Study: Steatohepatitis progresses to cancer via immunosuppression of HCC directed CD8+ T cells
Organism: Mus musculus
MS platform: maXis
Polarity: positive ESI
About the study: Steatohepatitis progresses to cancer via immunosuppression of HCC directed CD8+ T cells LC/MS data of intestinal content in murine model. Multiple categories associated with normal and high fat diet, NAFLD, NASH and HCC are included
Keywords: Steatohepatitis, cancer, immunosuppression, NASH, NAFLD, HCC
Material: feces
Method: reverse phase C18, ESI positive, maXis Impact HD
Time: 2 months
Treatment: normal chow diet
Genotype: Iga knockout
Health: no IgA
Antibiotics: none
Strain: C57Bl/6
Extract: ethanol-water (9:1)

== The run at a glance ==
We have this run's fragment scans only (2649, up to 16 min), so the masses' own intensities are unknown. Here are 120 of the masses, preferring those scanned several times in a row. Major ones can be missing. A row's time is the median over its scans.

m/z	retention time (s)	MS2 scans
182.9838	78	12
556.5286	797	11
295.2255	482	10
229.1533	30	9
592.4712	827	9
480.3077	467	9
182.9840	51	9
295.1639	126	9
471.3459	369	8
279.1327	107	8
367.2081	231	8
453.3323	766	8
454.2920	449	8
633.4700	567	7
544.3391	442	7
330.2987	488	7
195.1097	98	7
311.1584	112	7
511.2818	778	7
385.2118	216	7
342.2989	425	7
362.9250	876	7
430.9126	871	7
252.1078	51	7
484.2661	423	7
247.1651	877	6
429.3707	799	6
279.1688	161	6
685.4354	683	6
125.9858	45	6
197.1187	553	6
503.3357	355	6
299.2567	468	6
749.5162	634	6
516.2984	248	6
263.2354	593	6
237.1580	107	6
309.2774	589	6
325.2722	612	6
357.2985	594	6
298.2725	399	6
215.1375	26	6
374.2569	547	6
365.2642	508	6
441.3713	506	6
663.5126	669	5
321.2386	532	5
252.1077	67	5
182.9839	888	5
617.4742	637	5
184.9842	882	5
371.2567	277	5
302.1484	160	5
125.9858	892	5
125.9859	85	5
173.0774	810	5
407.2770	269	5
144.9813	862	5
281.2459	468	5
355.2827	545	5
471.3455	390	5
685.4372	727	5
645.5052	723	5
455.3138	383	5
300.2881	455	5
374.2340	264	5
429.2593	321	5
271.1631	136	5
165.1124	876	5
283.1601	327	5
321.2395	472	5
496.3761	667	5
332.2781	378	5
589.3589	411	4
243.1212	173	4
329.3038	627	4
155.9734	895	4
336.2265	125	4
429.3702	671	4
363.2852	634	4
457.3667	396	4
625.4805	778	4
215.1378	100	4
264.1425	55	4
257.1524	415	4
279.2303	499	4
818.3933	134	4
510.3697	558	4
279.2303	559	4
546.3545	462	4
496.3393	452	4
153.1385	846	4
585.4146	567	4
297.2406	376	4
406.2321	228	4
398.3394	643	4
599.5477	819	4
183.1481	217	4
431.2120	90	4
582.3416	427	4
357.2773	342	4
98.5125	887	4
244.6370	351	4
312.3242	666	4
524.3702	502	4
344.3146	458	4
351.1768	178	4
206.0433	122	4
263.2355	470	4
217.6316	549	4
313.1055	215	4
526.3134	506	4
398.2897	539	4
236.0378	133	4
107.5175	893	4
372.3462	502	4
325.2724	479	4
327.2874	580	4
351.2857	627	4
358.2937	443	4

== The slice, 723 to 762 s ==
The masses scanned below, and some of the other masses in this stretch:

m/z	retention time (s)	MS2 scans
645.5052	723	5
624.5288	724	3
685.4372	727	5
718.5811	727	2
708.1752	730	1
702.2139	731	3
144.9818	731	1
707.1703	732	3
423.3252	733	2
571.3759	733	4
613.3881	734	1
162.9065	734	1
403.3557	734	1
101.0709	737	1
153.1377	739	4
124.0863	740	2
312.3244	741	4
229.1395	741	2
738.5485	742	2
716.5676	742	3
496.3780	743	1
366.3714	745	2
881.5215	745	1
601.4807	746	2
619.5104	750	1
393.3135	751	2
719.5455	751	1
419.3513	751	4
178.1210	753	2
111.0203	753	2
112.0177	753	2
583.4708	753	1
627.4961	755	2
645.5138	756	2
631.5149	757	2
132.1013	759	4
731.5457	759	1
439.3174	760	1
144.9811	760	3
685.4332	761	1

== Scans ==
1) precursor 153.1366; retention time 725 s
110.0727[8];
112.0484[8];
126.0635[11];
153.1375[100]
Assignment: Tentative composition C9H17N2+. This scan alone may not settle the call.

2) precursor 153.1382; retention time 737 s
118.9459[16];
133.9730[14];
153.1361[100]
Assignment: Tentative composition C9H17N2+. This scan alone may not settle the call.

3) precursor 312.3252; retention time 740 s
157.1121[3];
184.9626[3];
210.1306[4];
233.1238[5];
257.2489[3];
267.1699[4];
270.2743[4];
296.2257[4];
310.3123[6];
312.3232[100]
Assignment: Tentative composition C20H42NO+. This scan alone may not settle the call.

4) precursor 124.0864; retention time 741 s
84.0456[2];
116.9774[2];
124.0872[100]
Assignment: Tentative composition C6H10N3+. This scan alone may not settle the call.

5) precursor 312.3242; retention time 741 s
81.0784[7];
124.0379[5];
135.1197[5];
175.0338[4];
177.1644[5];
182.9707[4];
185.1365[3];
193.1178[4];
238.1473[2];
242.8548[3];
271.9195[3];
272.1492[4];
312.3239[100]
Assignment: Tentative composition C20H42NO+. This scan alone may not settle the call.

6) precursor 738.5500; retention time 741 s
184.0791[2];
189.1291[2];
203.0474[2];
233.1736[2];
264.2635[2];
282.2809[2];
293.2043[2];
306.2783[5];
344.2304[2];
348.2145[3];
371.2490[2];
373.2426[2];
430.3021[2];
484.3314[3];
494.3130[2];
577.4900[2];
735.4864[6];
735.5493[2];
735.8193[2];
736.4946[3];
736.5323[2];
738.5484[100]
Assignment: Ion formula C40H77NNaO9+; adduct and structure open. This ion alone may not settle the call. Confidence 0.96.
Peak assignments:
  738.5484 C40H77NNaO9+ precursor
  306.2783 C20H36NO+
  293.2043 C16H30NaO3+
  264.2635 C16H35NNa+
  233.1736 C12H25O4+
  184.0791 C5H14NO6+

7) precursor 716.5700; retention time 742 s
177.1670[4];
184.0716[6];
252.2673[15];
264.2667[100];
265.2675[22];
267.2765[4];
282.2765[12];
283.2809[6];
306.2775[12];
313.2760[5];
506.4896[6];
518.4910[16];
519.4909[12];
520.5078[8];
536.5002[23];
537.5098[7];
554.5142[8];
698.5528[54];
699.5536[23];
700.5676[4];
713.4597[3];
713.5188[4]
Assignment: Level 3: C40H77NO9 | [M+H]+ | HexCer 34:1;O3 or isomer. Sum composition; the individual chains are not resolved.
Peak assignments:
  536.5002 C34H66NO3+
  520.5078 C34H66NO2+
  518.4910 C34H64NO2+
  506.4896 C33H64NO2+
  282.2765 C18H36NO+
  264.2667 C18H34N+
  252.2673 C17H34N+

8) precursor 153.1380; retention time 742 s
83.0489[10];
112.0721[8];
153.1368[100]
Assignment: Tentative composition C9H17N2+. This scan alone may not settle the call.

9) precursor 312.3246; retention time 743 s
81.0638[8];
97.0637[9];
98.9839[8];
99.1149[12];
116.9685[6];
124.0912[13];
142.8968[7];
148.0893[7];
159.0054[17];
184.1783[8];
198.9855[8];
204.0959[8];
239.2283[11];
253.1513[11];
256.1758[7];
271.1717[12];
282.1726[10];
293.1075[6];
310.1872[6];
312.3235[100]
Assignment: Tentative composition C20H42NO+. This scan alone may not settle the call.

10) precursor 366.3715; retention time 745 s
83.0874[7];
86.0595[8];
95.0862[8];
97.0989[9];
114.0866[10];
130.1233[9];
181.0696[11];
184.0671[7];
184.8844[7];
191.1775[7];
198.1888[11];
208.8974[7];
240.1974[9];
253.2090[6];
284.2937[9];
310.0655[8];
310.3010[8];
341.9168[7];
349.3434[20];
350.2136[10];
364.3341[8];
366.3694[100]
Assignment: Tentative composition C24H48NO+.

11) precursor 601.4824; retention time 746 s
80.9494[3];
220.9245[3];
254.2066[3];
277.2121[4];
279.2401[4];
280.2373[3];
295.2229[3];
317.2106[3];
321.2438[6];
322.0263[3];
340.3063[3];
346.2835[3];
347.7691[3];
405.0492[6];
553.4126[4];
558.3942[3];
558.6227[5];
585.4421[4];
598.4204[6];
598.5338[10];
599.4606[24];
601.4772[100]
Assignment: Tentative composition C36H66NaO5+. This ion alone may not settle the call.

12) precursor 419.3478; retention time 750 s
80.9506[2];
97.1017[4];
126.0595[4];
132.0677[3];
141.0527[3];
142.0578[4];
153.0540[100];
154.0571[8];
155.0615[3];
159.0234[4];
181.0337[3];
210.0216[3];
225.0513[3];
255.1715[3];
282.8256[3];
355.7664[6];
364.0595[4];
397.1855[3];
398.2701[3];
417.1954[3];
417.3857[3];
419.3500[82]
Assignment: Tentative composition C27H47O3+. This scan alone may not settle the call. Confidence 0.84.
Peak assignments:
  419.3500 C27H47O3+ precursor
  153.0540 C8H9O3+

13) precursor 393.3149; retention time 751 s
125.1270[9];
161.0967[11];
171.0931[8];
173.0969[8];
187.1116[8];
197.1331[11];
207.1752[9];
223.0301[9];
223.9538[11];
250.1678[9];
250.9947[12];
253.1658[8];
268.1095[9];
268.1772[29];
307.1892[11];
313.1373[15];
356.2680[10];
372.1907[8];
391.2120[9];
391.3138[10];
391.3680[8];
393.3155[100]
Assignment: Tentative composition C28H41O+. This scan alone may not settle the call.

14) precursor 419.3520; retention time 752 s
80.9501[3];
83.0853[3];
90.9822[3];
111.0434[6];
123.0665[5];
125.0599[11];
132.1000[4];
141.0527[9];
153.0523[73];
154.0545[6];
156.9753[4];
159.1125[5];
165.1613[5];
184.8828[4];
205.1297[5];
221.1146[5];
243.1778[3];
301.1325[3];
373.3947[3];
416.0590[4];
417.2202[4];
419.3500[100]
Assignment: Tentative composition C27H47O3+. This scan alone may not settle the call. Confidence 0.84.
Peak assignments:
  419.3500 C27H47O3+ precursor
  221.1146 C13H17O3+
  165.1613 C12H21+
  153.0523 C8H9O3+
  141.0527 C7H9O3+
  125.0599 C7H9O2+
  111.0434 C6H7O2+
  83.0853 C6H11+

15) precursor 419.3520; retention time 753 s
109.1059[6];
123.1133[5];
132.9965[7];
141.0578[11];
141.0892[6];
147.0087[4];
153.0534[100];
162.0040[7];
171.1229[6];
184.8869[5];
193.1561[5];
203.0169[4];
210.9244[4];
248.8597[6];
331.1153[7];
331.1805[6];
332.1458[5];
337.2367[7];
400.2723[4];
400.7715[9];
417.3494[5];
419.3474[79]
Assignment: Tentative composition C27H47O3+. This scan alone may not settle the call. Confidence 0.83.
Peak assignments:
  419.3474 C27H47O3+ precursor
  193.1561 C13H21O+
  153.0534 C8H9O3+
  141.0892 C8H13O2+

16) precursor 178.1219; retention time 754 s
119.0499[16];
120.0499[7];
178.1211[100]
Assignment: Tentative composition C11H16NO+. This scan alone may not settle the call. Confidence 0.85.
Peak assignments:
  178.1211 C11H16NO+ precursor
  119.0499 C8H7O+

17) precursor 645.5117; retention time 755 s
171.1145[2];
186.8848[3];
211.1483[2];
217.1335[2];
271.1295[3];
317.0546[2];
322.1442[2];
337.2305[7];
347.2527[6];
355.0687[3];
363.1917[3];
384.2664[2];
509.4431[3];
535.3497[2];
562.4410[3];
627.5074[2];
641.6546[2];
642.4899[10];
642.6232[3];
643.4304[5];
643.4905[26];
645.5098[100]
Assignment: Tentative composition C40H69O6+. This scan alone may not settle the call.

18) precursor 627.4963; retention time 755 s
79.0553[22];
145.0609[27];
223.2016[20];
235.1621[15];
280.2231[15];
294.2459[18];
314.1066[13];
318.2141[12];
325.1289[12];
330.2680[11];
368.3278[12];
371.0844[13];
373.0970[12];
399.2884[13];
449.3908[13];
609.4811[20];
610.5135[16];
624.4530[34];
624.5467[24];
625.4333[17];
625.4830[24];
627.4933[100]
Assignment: Tentative composition C40H67O5+. This scan alone may not settle the call.

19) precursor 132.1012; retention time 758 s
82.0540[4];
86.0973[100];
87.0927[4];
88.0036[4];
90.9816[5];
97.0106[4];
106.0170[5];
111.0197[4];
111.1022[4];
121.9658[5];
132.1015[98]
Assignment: [M+H]+ of C6H13NO2; a weak lead is Leucine, CC(C)CC(N)C(=O)O or something close to it. This scan alone may not settle the call. Confidence 0.58.
Peak assignments:
  132.1015 C6H14NO2+ precursor
  86.0973 C5H12N+

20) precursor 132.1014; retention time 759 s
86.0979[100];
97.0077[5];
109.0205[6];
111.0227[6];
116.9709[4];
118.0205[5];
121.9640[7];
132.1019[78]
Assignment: Ion formula C6H14NO2+; adduct and structure open. This scan alone may not settle the call.

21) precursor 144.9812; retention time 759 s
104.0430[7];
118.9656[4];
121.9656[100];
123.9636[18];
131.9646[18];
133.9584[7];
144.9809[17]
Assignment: Likely inorganic or metal-containing ion. Confidence 0.80.

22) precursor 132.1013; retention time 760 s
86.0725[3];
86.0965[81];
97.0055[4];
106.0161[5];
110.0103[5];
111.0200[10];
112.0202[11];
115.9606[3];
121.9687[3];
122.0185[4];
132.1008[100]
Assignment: [M+H]+ of C6H13NO2; a weak lead is Leucine, CC(C)CC(N)C(=O)O or something close to it. This scan alone may not settle the call. Confidence 0.58.
Peak assignments:
  132.1008 C6H14NO2+ precursor
  86.0965 C5H12N+

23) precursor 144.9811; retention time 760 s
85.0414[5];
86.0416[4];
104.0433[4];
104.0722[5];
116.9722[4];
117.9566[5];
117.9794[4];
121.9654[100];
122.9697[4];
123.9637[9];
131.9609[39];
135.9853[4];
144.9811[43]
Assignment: Likely inorganic or metal-containing ion. Confidence 0.80.

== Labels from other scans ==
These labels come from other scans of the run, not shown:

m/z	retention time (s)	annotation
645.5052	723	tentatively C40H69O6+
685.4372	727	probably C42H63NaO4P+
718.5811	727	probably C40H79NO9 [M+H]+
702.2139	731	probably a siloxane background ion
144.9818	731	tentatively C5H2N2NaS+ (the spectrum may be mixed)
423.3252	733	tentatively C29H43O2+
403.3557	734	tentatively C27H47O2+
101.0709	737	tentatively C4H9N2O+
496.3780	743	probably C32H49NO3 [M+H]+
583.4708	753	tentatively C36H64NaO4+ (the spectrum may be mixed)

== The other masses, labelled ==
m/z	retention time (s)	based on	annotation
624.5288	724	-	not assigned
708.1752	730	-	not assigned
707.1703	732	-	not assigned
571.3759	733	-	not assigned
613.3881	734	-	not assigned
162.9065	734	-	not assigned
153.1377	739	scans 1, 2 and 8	tentatively C9H17N2+
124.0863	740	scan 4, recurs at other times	tentatively C6H10N3+ (perhaps background, or a peak's tail)
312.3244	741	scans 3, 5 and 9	tentatively C20H42NO+
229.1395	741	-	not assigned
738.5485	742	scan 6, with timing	probably [M+Na]+ of the molecule that gives 716.5676 (tentatively HexCer 34:1;O3 or an isomer)
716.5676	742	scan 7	tentatively HexCer 34:1;O3 or an isomer, C40H77NO9 [M+H]+
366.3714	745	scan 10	tentatively C24H48NO+
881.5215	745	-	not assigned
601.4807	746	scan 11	tentatively C36H66NaO5+
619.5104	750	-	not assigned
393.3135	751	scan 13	tentatively C28H41O+
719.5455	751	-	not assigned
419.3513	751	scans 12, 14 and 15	tentatively C27H47O3+
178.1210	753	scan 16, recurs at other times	tentatively C11H16NO+ (perhaps background, or a peak's tail)
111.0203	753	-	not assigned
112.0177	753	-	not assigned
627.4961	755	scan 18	tentatively C40H67O5+
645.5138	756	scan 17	tentatively C40H69O6+
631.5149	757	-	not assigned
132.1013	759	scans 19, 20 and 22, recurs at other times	tentatively Leucine or an isomer, C6H13NO2 [M+H]+ (perhaps background, or a peak's tail)
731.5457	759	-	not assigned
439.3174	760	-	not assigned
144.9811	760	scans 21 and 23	probably an inorganic or metal-containing ion
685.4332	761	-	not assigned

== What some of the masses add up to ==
- At 742 s, 2 masses probably come from one molecule, tentatively HexCer 34:1;O3 or an isomer (C40H77NO9): 716.5676 [M+H]+ and 738.5485 [M+Na]+.